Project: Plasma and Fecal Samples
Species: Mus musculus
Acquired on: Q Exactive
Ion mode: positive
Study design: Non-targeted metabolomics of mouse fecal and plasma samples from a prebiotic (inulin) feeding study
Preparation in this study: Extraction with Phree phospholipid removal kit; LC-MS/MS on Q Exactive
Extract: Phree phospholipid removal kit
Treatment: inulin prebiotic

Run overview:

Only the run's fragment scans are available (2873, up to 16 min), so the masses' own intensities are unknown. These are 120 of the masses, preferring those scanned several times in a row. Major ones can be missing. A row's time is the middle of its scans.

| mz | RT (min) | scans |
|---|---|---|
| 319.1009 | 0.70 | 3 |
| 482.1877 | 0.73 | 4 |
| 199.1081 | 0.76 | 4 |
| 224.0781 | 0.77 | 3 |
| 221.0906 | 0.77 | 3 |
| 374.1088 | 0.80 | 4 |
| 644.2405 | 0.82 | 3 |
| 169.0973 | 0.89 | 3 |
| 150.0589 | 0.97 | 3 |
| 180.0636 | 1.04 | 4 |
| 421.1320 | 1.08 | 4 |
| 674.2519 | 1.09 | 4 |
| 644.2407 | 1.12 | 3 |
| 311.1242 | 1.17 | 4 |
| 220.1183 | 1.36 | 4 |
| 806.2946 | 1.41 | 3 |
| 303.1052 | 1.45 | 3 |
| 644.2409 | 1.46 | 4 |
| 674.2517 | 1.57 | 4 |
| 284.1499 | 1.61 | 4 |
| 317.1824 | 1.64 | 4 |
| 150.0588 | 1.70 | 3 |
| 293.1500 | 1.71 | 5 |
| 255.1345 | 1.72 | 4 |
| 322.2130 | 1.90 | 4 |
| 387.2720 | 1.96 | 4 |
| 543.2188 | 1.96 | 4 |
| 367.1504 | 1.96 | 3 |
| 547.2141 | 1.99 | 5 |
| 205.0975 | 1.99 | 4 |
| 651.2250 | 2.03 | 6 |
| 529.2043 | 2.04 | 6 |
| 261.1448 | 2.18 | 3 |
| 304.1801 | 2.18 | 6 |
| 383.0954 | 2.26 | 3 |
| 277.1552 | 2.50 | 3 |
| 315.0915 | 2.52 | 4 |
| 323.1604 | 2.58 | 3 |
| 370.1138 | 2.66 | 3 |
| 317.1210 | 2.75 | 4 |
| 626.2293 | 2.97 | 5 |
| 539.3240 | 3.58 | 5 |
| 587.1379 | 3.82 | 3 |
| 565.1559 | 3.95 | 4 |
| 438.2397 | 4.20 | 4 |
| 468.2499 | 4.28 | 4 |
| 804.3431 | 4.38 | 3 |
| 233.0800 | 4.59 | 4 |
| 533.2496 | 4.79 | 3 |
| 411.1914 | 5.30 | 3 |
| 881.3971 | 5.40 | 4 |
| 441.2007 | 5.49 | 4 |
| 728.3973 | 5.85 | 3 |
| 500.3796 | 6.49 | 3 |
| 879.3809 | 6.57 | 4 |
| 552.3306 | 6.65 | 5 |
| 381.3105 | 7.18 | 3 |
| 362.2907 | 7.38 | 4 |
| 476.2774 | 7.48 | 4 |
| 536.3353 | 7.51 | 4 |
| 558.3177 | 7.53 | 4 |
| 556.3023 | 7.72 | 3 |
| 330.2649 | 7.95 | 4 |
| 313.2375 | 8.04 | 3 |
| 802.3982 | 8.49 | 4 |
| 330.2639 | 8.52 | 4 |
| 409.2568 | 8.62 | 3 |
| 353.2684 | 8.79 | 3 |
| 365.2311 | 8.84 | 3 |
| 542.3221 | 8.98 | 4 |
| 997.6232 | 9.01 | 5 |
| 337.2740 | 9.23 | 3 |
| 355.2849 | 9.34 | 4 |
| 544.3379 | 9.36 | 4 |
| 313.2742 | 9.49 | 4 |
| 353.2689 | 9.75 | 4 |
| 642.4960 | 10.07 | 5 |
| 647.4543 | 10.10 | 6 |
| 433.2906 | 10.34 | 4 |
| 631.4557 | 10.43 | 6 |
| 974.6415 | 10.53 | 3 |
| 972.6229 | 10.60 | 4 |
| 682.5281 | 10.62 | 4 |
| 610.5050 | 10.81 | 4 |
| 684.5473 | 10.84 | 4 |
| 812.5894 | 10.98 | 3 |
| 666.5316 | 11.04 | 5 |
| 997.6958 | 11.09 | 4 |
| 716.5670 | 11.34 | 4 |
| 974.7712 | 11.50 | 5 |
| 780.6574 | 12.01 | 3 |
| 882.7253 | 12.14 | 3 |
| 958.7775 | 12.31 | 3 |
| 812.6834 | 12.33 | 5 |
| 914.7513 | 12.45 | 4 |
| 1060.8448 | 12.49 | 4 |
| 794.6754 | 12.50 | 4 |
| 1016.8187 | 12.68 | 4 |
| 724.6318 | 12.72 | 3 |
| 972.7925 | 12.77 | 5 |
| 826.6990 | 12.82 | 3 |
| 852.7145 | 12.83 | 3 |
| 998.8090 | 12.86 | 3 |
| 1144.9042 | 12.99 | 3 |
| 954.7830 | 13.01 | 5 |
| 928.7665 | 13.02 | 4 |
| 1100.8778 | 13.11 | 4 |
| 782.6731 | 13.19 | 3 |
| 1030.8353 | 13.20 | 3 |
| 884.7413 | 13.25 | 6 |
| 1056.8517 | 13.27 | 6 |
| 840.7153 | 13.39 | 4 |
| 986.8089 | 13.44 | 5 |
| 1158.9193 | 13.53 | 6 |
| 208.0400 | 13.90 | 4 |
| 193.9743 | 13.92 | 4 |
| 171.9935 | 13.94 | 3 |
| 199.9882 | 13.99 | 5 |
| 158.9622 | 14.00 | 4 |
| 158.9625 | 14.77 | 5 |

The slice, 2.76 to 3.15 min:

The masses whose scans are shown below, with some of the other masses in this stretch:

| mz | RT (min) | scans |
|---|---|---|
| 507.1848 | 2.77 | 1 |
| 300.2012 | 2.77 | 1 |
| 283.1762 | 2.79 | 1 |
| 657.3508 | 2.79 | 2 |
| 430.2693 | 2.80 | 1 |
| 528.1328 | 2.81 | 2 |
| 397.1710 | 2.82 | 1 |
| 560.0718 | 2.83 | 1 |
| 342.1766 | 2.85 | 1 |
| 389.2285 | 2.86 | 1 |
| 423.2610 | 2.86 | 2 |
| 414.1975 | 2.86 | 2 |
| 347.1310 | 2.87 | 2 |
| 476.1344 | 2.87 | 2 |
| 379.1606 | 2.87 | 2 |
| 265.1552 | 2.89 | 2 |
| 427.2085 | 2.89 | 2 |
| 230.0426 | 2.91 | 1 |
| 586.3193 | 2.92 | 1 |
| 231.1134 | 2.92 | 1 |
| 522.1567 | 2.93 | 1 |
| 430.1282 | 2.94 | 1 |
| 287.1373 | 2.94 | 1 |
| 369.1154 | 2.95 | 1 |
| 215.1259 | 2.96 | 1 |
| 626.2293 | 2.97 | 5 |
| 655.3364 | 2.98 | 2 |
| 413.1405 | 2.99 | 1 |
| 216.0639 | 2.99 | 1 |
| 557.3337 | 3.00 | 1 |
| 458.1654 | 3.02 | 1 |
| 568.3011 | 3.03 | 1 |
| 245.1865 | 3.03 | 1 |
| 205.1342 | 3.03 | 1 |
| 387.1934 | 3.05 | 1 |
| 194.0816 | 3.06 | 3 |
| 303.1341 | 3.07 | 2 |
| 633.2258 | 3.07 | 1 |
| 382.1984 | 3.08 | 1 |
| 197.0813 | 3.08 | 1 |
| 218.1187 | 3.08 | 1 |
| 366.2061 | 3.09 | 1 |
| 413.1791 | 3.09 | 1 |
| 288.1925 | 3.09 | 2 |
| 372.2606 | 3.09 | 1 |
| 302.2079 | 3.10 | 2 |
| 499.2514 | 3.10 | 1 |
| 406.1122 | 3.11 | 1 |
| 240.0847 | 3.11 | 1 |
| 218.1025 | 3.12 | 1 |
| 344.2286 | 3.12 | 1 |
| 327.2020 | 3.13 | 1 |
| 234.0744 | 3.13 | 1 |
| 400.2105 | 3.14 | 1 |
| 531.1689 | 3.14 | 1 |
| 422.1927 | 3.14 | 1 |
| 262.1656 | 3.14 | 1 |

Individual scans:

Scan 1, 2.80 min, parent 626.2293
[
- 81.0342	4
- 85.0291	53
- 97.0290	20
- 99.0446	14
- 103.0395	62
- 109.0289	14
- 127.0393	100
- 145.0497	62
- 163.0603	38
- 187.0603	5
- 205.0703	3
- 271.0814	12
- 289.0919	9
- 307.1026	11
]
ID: The ion is C25H40NO17+. Estimated probability 1.00. Class: Saccharolipids.
Peak formulas, by exact mass:
m/z 85.0291 C4H5O2+
m/z 97.0290 C5H5O2+
m/z 99.0446 C5H7O2+
m/z 103.0395 C4H7O3+
m/z 109.0289 C6H5O2+
m/z 127.0393 C6H7O3+
m/z 145.0497 C6H9O4+
m/z 163.0603 C6H11O5+
m/z 187.0603 C8H11O5+
m/z 271.0814 C12H15O7+
m/z 289.0919 C12H17O8+
m/z 307.1026 C12H19O9+

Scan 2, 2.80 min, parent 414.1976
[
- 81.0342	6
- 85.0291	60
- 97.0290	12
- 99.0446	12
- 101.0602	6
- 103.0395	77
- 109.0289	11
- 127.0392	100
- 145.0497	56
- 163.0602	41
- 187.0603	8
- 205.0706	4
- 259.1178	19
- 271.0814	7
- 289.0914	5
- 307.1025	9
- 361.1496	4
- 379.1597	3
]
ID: Ion C16H32NO11+, likely [M+NH4]+ of C16H28O11; structure open. Estimated probability 0.99.
Peak formulas, by exact mass:
m/z 81.0342 C5H5O+
m/z 85.0291 C4H5O2+
m/z 97.0290 C5H5O2+
m/z 99.0446 C5H7O2+
m/z 101.0602 C5H9O2+
m/z 103.0395 C4H7O3+
m/z 109.0289 C6H5O2+
m/z 127.0392 C6H7O3+
m/z 145.0497 C6H9O4+
m/z 163.0602 C6H11O5+
m/z 187.0603 C8H11O5+

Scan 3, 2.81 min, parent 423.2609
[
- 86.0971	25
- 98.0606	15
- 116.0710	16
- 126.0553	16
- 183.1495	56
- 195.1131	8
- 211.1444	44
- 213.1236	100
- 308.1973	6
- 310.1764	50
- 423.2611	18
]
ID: Ion C21H35N4O5+, likely [M+H]+ of C21H34N4O5; structure open. Estimated probability 1.00. Class: Polypeptides.
Structure candidates for C21H34N4O5 [M+H]+, most likely first:
CC(C)CC(N)C(=O)N1CCCC1C(=O)N1CCCC1C(=O)N1CCCC1C(=O)O (in silico), p=12%
CCC(C)C(N)C(=O)N1CCCC1C(=O)N1CCCC1C(=O)N1CCCC1C(=O)O (in silico), p=9%
other, p=79%
Peak formulas, by exact mass:
m/z 86.0971 C5H12N+
m/z 98.0606 C5H8NO+
m/z 116.0710 C5H10NO2+
m/z 126.0553 C6H8NO2+
m/z 183.1495 C10H19N2O+
m/z 195.1131 C10H15N2O2+
m/z 211.1444 C11H19N2O2+
m/z 213.1236 C10H17N2O3+
m/z 308.1973 C16H26N3O3+
m/z 310.1764 C15H24N3O4+
m/z 423.2611 C21H35N4O5+ precursor

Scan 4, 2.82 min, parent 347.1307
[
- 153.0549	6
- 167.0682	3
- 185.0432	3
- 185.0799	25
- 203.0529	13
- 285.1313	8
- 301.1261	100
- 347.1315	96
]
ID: Ion C13H24NaO9+, likely [M+Na]+ of C13H24O9; structure open. Estimated probability 0.99.
Structure candidates for C13H24O9 [M+Na]+, most likely first:
O=C(O)C(O)CCCCCOC1OC(CO)C(O)C(O)C1O (in silico), p=11%
other, p=89%
Peak formulas, by exact mass:
m/z 153.0549 C8H9O3+
m/z 185.0799 C7H14NaO4+
m/z 203.0529 C6H12NaO6+
m/z 285.1313 C12H22NaO6+ (loss of CH2O3)
m/z 301.1261 C12H22NaO7+ (loss of CH2O2)
m/z 347.1315 C13H24NaO9+ precursor

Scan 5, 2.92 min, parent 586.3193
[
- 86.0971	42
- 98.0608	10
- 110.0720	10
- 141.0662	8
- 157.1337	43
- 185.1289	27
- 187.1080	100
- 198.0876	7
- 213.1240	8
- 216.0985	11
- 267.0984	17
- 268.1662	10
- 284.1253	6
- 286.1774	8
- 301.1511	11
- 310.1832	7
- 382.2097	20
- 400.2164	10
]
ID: Ion C25H44N7O9+, likely [M+H]+ of C25H43N7O9; structure open. Estimated probability 0.89. Class: Polypeptides.
Peak formulas, by exact mass:
m/z 86.0971 C5H12N+
m/z 98.0608 C5H8NO+
m/z 110.0720 C5H8N3+
m/z 141.0662 C6H9N2O2+
m/z 157.1337 C8H17N2O+
m/z 185.1289 C9H17N2O2+
m/z 187.1080 C8H15N2O3+
m/z 198.0876 C8H12N3O3+
m/z 213.1240 C10H17N2O3+
m/z 216.0985 C8H14N3O4+
m/z 268.1662 C13H22N3O3+
m/z 310.1832 C9H24N7O5+
m/z 400.2164 C12H30N7O8+

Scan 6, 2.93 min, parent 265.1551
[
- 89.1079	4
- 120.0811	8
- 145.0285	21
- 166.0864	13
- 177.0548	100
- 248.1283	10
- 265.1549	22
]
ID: [M+H]+ of C14H20N2O3, probably Feruloylputrescine, COc1cc(C=CC(=O)NCCCCN)ccc1O. Estimated probability 0.81. Class: Cinnamic acids and derivatives.
Structure candidates for C14H20N2O3 [M+H]+, most likely first:
Feruloylputrescine, COc1cc(C=CC(=O)NCCCCN)ccc1O, p=81%
other, p=19%
Peak formulas, by exact mass:
m/z 89.1079 C4H13N2+ from *NCCCCN
m/z 120.0811 C8H10N+
m/z 145.0285 C9H5O2+
m/z 166.0864 C9H12NO2+ (loss of C5H9NO)
m/z 177.0548 C10H9O3+ feruloyl acylium
m/z 248.1283 C14H18NO3+ (loss of NH3)
m/z 265.1549 C14H21N2O3+ precursor

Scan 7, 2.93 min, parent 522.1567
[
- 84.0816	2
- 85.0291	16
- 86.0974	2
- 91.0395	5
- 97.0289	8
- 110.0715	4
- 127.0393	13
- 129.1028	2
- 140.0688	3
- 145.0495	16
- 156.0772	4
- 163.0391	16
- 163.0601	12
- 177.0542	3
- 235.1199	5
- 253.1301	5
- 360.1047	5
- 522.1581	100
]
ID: Neutral losses: C6H10O5 to 360.1047. Fragments with one fitting formula: 156.0772 C6H10N3O2+, 129.1028 C6H13N2O+, 127.0393 C6H7O3+, 110.0715 C5H8N3+, 97.0289 C5H5O2+, 91.0395 C3H7O3+, 86.0974 C5H12N+, 85.0291 C4H5O2+, 84.0816 C5H10N+. Often a marker: 110.0715 (histidine immonium); isomers are possible. Tentative formulas, best first: C19H28N3O14+ 0.20. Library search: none.

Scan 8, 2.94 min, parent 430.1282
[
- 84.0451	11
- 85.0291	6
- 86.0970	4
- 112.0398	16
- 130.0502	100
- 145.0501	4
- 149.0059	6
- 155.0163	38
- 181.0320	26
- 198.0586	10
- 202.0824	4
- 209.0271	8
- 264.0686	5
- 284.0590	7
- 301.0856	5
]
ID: Tentative formulas, best first: C17H24N3O8S+ 0.53. The first would be C17H23N3O8S as [M+H]+. Under C17H24N3O8S+: fragment formulas: 301.0856 C12H17N2O5S+, 284.0590 C12H14NO5S+, 264.0686 C13H14NO3S+, 209.0271 C10H9O3S+, 198.0586 C9H12NO2S+, 181.0320 C9H9O2S+, 155.0163 C7H7O2S+, 149.0059 C8H5OS+, 130.0502 C5H8NO3+, 112.0398 C5H6NO2+, 85.0291 C4H5O2+, 84.0451 C4H6NO+. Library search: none.

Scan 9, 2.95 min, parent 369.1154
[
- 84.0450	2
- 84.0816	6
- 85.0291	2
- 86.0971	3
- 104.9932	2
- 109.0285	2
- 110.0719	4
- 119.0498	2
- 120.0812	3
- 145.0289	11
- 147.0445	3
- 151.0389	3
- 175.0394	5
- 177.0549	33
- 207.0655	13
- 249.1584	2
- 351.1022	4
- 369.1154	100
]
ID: Fragments with one fitting formula: 120.0812 C8H10N+, 86.0971 C5H12N+, 85.0291 C4H5O2+, 84.0816 C5H10N+, 84.0450 C4H6NO+. Often a marker: 84.0816 (lysine or pipecolate immonium); isomers are possible. Tentative formulas, best first: C13H25N2O6S2+ 0.16. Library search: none.

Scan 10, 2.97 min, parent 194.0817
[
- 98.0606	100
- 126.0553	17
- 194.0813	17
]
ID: Best ion formula, uncertain: C10H12NO3+. Estimated probability 0.71.
Peak formulas, by exact mass:
m/z 98.0606 C5H8NO+ (loss of C5H4O2)
m/z 126.0553 C6H8NO2+ (loss of C4H4O)
m/z 194.0813 C10H12NO3+ precursor

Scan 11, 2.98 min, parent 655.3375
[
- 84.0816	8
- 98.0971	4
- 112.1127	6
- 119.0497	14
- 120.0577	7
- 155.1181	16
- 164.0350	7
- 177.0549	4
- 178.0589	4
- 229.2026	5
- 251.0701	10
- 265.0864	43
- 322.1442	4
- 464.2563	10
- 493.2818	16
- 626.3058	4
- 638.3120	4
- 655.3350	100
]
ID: Fragments with one fitting formula: 112.1127 C7H14N+, 98.0971 C6H12N+, 84.0816 C5H10N+. Often a marker: 84.0816 (lysine or pipecolate immonium); isomers are possible. Tentative formulas, best first: C39H47N2O7+ 0.30. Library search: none.

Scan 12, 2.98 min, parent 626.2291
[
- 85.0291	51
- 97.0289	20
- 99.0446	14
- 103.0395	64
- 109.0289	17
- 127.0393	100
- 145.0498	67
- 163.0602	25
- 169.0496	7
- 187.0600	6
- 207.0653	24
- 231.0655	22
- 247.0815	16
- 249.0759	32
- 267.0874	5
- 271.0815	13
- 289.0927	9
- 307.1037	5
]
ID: The ion is C25H40NO17+. Estimated probability 1.00. Class: Saccharolipids.
Peak formulas, by exact mass:
m/z 85.0291 C4H5O2+
m/z 97.0289 C5H5O2+
m/z 99.0446 C5H7O2+
m/z 103.0395 C4H7O3+
m/z 109.0289 C6H5O2+
m/z 127.0393 C6H7O3+
m/z 145.0498 C6H9O4+
m/z 163.0602 C6H11O5+
m/z 169.0496 C8H9O4+
m/z 187.0600 C8H11O5+
m/z 207.0653 C11H11O4+
m/z 231.0655 C13H11O4+
m/z 247.0815 C10H15O7+
m/z 249.0759 C13H13O5+
m/z 267.0874 C13H15O6+
m/z 271.0815 C12H15O7+
m/z 289.0927 C12H17O8+
m/z 307.1037 C12H19O9+

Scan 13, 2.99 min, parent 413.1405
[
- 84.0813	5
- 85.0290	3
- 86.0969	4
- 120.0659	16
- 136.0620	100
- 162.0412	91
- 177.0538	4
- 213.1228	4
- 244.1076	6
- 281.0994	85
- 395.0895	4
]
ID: Formula C15H20N6O8, ion [M+H]+. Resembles N6-Threonylcarbamoyladenosine (CC(O)C(NC(=O)Nc1ncnc2c1ncn2C1OC(CO)C(O)C1O)C(=O)O) but not peak for peak; possibly an isomer. (Nucleosides, nucleotides, and analogues > Purine nucleosides).
Peak formulas, by exact mass:
m/z 85.0290 C4H5O2+
m/z 120.0659 C4H10NO3+
m/z 136.0620 C5H6N5+
m/z 162.0412 C6H4N5O+
m/z 281.0994 C10H13N6O4+

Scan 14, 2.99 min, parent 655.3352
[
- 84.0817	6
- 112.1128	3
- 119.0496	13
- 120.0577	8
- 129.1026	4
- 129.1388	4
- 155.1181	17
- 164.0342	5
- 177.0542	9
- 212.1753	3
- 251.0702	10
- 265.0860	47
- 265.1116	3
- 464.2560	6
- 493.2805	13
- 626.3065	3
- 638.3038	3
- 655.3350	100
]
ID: Fragments with one fitting formula: 129.1388 C7H17N2+, 129.1026 C6H13N2O+, 112.1128 C7H14N+, 84.0817 C5H10N+. No confident formula. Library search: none.

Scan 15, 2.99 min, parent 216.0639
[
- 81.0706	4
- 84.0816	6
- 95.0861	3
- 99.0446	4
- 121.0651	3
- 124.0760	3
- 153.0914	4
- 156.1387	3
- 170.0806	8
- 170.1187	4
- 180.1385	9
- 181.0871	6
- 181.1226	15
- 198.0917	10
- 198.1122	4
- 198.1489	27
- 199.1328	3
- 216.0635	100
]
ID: Best ion formula, uncertain: C10H11NNaO3+. Another ion of the same compound would help confirm this.

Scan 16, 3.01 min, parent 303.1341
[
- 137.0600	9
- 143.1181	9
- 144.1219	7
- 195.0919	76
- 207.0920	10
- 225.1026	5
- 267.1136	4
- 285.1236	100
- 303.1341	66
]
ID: Tentatively Aspergillspin B, OCC(O)C(O)CC(O)c1nccc2c1[nH]c1ccccc12 (C16H18N2O4, [M+H]+). Estimated probability 0.59. Class: Harmala alkaloids.
Structure candidates for C16H18N2O4 [M+H]+, most likely first:
Aspergillspin B, OCC(O)C(O)CC(O)c1nccc2c1[nH]c1ccccc12, p=59%
other, p=41%
Peak formulas, by exact mass:
m/z 137.0600 C8H9O2+
m/z 195.0919 C13H11N2+
m/z 207.0920 C14H11N2+
m/z 225.1026 C14H13N2O+ (loss of C2H6O3)
m/z 285.1236 C16H17N2O3+ (loss of H2O)
m/z 303.1341 C16H19N2O4+ precursor

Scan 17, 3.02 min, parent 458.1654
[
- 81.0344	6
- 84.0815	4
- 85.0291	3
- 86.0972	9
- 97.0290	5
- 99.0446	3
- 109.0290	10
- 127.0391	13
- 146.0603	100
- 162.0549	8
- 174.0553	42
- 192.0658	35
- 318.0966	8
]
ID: Best ion formula, uncertain: C20H28NO11+. Estimated probability 0.66.
Peak formulas, by exact mass:
m/z 81.0344 C5H5O+
m/z 84.0815 C5H10N+
m/z 86.0972 C5H12N+
m/z 97.0290 C5H5O2+
m/z 109.0290 C6H5O2+
m/z 127.0391 C6H7O3+
m/z 146.0603 C9H8NO+
m/z 162.0549 C9H8NO2+
m/z 174.0553 C10H8NO2+
m/z 192.0658 C10H10NO3+

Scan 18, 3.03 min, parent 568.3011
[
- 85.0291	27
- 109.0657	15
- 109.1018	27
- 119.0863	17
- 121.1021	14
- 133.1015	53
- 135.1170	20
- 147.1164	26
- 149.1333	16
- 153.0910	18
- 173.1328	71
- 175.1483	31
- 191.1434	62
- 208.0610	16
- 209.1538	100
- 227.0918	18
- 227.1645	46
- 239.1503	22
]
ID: Ion C25H46NO13+, likely [M+NH4]+ of C25H42O13; structure open. Estimated probability 0.98.
Peak formulas, by exact mass:
m/z 85.0291 C4H5O2+
m/z 109.0657 C7H9O+
m/z 109.1018 C8H13+
m/z 119.0863 C9H11+
m/z 121.1021 C9H13+
m/z 133.1015 C10H13+
m/z 135.1170 C10H15+
m/z 147.1164 C11H15+
m/z 149.1333 C11H17+
m/z 153.0910 C9H13O2+
m/z 173.1328 C13H17+
m/z 175.1483 C13H19+
m/z 191.1434 C13H19O+
m/z 208.0610 C10H10NO4+
m/z 209.1538 C13H21O2+
m/z 227.0918 C11H15O5+
m/z 227.1645 C13H23O3+
m/z 239.1503 C10H23O6+

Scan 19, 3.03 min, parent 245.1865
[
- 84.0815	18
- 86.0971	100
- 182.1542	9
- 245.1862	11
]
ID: Tentatively Leucylleucine, CC(C)CC(N)C(=O)NC(CC(C)C)C(=O)O or a related isomer (C12H24N2O3, [M+H]+). Estimated probability 0.68. Class: Carboxylic acids and derivatives.
Structure candidates for C12H24N2O3 [M+H]+, most likely first:
Leucylleucine, CC(C)CC(N)C(=O)NC(CC(C)C)C(=O)O, p=12%
Isoleucylisoleucine, CCC(C)C(N)C(=O)NC(C(=O)O)C(C)CC, p=6%
H-Leu-Ile-OH, CCC(C)C(NC(=O)C(N)CC(C)C)C(=O)O, p=6%
H-Ile-Leu-OH, CCC(C)C(N)C(=O)NC(CC(C)C)C(=O)O, p=3%
other, p=73%
Peak formulas, by exact mass:
m/z 84.0815 C5H10N+
m/z 86.0971 C5H12N+
m/z 182.1542 C11H20NO+ (loss of CH5NO2)
m/z 245.1862 C12H25N2O3+ precursor

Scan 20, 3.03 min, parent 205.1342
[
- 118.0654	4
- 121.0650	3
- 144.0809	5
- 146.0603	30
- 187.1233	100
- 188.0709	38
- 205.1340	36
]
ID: Ion C12H17N2O+, likely [M+H]+ of C12H16N2O; structure open. Estimated probability 0.81.
Structure candidates for C12H16N2O [M+H]+, most likely first:
Psilocin, CN(C)CCc1c[nH]c2cccc(O)c12, p=23%
other, p=77%
Peak formulas, by exact mass:
m/z 144.0809 C10H10N+ (loss of C2H7NO)
m/z 146.0603 C9H8NO+ (loss of C3H9N)
m/z 187.1233 C12H15N2+ (loss of H2O)
m/z 205.1340 C12H17N2O+ precursor

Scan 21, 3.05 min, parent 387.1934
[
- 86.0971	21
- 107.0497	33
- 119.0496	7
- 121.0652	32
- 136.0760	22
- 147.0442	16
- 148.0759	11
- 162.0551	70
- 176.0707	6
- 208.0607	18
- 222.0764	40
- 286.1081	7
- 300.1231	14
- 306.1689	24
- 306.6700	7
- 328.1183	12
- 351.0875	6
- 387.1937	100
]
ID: Ion C21H27N2O5+, likely [M]+ of C21H27N2O5; structure open. Estimated probability 0.93. Class: Carboxylic acids and derivatives.
Structure candidates for C21H27N2O5 [M]+, most likely first:
C[N+](C)(C)C(Cc1ccc(O)cc1)C(=O)NC(Cc1ccc(O)cc1)C(=O)O (in silico), p=22%
other, p=78%
Peak formulas, by exact mass:
m/z 86.0971 C5H12N+
m/z 107.0497 C7H7O+
m/z 119.0496 C8H7O+
m/z 121.0652 C8H9O+
m/z 136.0760 C8H10NO+
m/z 147.0442 C9H7O2+
m/z 148.0759 C9H10NO+
m/z 162.0551 C9H8NO2+
m/z 176.0707 C10H10NO2+
m/z 208.0607 C10H10NO4+
m/z 222.0764 C11H12NO4+
m/z 286.1081 C16H16NO4+
m/z 300.1231 C17H18NO4+ (loss of C4H9NO)
m/z 328.1183 C18H18NO5+ (loss of C3H9N)
m/z 387.1937 C21H27N2O5+ precursor

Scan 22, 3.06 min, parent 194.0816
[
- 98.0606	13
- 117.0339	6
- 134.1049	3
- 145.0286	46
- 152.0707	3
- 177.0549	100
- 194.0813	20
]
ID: Level 2: Ferulamide | C10H11NO3 | [M+H]+ | COc1cc(C=CC(N)=O)ccc1O. Belongs to Cinnamic acids and derivatives.
Peak formulas, by exact mass:
m/z 117.0339 C8H5O+ (loss of C2H7NO2)
m/z 145.0286 C9H5O2+
m/z 152.0707 C8H10NO2+ (loss of C2H2O)
m/z 177.0549 C10H9O3+ feruloyl acylium
m/z 194.0813 C10H12NO3+ precursor

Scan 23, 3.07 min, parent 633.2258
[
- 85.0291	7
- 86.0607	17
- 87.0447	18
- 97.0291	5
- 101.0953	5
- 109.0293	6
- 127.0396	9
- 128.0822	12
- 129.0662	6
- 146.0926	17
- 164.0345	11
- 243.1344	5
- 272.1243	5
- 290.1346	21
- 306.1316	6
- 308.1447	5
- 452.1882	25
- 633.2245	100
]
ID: Fragments with one fitting formula: 146.0926 C5H12N3O2+, 129.0662 C5H9N2O2+, 128.0822 C5H10N3O+, 127.0396 C6H7O3+, 109.0293 C6H5O2+, 97.0291 C5H5O2+, 87.0447 C4H7O2+, 86.0607 C4H8NO+, 85.0291 C4H5O2+. No confident formula. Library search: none.

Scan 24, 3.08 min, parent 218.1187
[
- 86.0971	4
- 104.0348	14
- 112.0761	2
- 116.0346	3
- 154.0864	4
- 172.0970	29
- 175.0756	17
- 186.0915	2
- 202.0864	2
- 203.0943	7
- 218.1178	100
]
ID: Fragments with one fitting formula: 112.0761 C6H10NO+, 86.0971 C5H12N+. No confident formula. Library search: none.

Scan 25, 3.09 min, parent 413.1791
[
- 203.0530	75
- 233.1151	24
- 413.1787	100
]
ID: The ion is C18H30NaO9+. Estimated probability 0.90.
Peak formulas, by exact mass:
m/z 203.0530 C6H12NaO6+
m/z 233.1151 C12H18NaO3+
m/z 413.1787 C18H30NaO9+ precursor

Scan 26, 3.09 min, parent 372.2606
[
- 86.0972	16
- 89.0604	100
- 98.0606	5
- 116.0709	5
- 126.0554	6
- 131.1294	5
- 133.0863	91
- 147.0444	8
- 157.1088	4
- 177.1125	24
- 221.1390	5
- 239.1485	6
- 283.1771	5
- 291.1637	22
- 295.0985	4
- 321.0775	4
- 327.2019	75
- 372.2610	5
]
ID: Ion C16H38NO8+, likely [M+NH4]+ of C16H34O8; structure open. Estimated probability 0.84. Class: Organooxygen compounds.
Peak formulas, by exact mass:
m/z 89.0604 C4H9O2+
m/z 133.0863 C6H13O3+
m/z 147.0444 C9H7O2+
m/z 177.1125 C8H17O4+
m/z 239.1485 C10H23O6+
m/z 283.1771 C12H27O7+ (loss of C4H11NO)
m/z 327.2019 C14H31O8+ (loss of C2H7N)
m/z 372.2610 C16H38NO8+ precursor

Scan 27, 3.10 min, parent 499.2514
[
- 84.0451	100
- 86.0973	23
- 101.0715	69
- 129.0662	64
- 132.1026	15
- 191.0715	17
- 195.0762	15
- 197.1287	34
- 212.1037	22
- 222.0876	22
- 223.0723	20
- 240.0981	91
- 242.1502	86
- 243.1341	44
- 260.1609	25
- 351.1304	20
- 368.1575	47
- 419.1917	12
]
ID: Ion C21H35N6O8+, likely [M+H]+ of C21H34N6O8; structure open. Estimated probability 0.97. Class: Polypeptides.
Peak formulas, by exact mass:
m/z 84.0451 C4H6NO+
m/z 86.0973 C5H12N+
m/z 101.0715 C4H9N2O+
m/z 129.0662 C5H9N2O2+
m/z 132.1026 C6H14NO2+
m/z 191.0715 C11H11O3+
m/z 195.0762 C9H11N2O3+
m/z 197.1287 C10H17N2O2+
m/z 212.1037 C9H14N3O3+
m/z 222.0876 C10H12N3O3+
m/z 240.0981 C10H14N3O4+
m/z 242.1502 C11H20N3O3+
m/z 243.1341 C11H19N2O4+
m/z 260.1609 C11H22N3O4+
m/z 351.1304 C15H19N4O6+
m/z 368.1575 C15H22N5O6+

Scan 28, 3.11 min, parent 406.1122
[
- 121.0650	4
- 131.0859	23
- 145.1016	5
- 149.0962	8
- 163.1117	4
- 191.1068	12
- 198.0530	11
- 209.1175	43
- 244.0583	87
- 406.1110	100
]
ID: Neutral losses: C6H10O5 to 244.0583. Fragments with one fitting formula: 145.1016 C11H13+, 131.0859 C10H11+. Tentative formulas, best first: C19H20NO9+ 0.33. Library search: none.

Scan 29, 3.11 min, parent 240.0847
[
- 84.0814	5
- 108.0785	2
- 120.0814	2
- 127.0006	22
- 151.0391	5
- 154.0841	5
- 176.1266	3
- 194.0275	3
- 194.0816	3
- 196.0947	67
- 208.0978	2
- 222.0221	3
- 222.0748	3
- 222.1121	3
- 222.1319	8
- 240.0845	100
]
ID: Ion C9H15NNaO5+, likely [M+Na]+ of C9H15NO5; structure open. Estimated probability 0.94. Class: Carboxylic acids and derivatives.
Structure candidates for C9H15NO5 [M+Na]+, most likely first:
2-[(2-carboxyacetyl)amino]-3-methylpentanoic acid, CCC(C)C(NC(=O)CC(=O)O)C(=O)O (in silico), p=9%
2-[(2-carboxyacetyl)amino]-4-methylpentanoic acid, CC(C)CC(NC(=O)CC(=O)O)C(=O)O (in silico), p=7%
other, p=84%
Peak formulas, by exact mass:
m/z 84.0814 C5H10N+
m/z 127.0006 C3H4NaO4+
m/z 151.0391 C8H7O3+
m/z 154.0841 C6H13NNaO2+ (loss of C3H2O3)
m/z 196.0947 C8H15NNaO3+ (loss of CO2)
m/z 222.0748 C9H13NNaO4+ (loss of H2O)
m/z 240.0845 C9H15NNaO5+ precursor

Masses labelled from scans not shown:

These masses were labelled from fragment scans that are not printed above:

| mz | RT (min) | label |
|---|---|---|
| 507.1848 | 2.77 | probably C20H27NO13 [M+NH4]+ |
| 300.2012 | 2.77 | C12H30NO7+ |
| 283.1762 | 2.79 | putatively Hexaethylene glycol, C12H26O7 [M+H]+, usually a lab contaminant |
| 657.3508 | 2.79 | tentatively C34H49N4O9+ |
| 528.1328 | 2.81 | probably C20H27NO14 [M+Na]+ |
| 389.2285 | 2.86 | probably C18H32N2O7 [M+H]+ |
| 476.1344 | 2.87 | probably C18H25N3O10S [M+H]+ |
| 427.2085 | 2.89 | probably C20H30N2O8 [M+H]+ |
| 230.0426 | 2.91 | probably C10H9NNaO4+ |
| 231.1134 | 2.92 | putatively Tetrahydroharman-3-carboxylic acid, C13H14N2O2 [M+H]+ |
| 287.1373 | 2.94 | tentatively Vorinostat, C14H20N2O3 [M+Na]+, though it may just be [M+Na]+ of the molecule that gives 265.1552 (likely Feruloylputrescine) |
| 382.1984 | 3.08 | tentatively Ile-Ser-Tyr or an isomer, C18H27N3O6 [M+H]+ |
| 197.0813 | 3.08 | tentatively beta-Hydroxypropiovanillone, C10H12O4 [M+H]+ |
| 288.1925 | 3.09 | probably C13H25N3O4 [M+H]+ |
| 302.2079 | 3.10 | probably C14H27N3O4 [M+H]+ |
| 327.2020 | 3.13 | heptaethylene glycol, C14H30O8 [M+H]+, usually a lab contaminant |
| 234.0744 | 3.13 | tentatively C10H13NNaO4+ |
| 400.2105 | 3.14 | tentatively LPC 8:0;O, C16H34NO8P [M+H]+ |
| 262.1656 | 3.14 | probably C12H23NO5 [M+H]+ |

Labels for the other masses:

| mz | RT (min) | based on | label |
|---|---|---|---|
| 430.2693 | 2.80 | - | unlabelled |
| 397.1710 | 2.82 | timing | probably [M+H]+ of the molecule that gives 414.1975 (C16H28O11) |
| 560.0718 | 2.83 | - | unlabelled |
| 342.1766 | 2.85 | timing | probably [M+NH4]+ of the molecule that gives 347.1310 (C13H24O9) |
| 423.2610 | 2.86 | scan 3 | probably C21H34N4O5 [M+H]+ |
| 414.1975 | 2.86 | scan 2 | probably C16H28O11 [M+NH4]+ |
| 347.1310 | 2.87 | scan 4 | probably C13H24O9 [M+Na]+ |
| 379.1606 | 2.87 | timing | probably [M+H-H2O]+ of the molecule that gives 414.1975 (C16H28O11) |
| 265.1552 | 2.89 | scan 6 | likely Feruloylputrescine, C14H20N2O3 [M+H]+ |
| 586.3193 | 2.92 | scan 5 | probably C25H43N7O9 [M+H]+ |
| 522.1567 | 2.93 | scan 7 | unlabelled |
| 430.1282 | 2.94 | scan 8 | unlabelled |
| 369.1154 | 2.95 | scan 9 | unlabelled |
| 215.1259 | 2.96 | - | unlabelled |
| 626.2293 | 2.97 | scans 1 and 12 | C25H40NO17+ |
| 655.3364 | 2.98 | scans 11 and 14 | unlabelled |
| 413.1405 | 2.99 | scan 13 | tentatively N6-Threonylcarbamoyladenosine or an isomer, C15H20N6O8 [M+H]+ |
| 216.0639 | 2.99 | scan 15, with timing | probably [M+Na]+ of the molecule that gives 194.0816 (putatively Ferulamide) |
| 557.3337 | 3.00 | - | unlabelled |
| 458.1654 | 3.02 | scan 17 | tentatively C20H28NO11+ |
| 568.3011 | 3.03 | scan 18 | probably C25H42O13 [M+NH4]+ |
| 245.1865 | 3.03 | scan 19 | tentatively Leucylleucine or an isomer, C12H24N2O3 [M+H]+ |
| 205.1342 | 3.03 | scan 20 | probably C12H16N2O [M+H]+ |
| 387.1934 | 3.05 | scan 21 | probably C21H27N2O5 [M]+ |
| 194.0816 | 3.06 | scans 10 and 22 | putatively Ferulamide, C10H11NO3 [M+H]+ |
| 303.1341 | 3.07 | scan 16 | tentatively Aspergillspin B, C16H18N2O4 [M+H]+ |
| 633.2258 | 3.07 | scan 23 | unlabelled |
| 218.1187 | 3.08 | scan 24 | unlabelled |
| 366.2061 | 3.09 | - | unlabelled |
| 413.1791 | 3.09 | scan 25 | C18H30NaO9+ |
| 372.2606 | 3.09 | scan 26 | probably C16H34O8 [M+NH4]+ |
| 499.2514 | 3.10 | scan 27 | probably C21H34N6O8 [M+H]+ |
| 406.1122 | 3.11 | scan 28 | unlabelled |
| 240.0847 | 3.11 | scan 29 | probably C9H15NO5 [M+Na]+ |
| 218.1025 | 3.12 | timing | probably [M+H]+ of the molecule that gives 240.0847 (C9H15NO5) |
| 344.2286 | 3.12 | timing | probably [M+NH4]+ of the molecule that gives 327.2020 (heptaethylene glycol), usually a lab contaminant |
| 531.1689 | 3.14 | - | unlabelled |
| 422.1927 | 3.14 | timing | probably [M+Na]+ of the molecule that gives 400.2105 (tentatively LPC 8:0;O) |

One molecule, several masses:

- At 2.86 min, 3 masses probably come from one molecule, C16H28O11: 414.1975 [M+NH4]+, 397.1710 [M+H]+ and 379.1606 [M+H-H2O]+.
- At 2.87 min, 2 masses probably come from one molecule, C13H24O9: 347.1310 [M+Na]+ and 342.1766 [M+NH4]+.
- At 3.06 min, 2 masses probably come from one molecule, putatively Ferulamide (C10H11NO3): 194.0816 [M+H]+ and 216.0639 [M+Na]+.
- At 3.11 min, 2 masses probably come from one molecule, C9H15NO5: 240.0847 [M+Na]+ and 218.1025 [M+H]+.
- At 3.13 min, 2 masses probably come from one molecule, heptaethylene glycol (C14H30O8), usually a lab contaminant: 327.2020 [M+H]+ and 344.2286 [M+NH4]+.
- At 3.14 min, 2 masses probably come from one molecule, tentatively LPC 8:0;O (C16H34NO8P): 400.2105 [M+H]+ and 422.1927 [M+Na]+.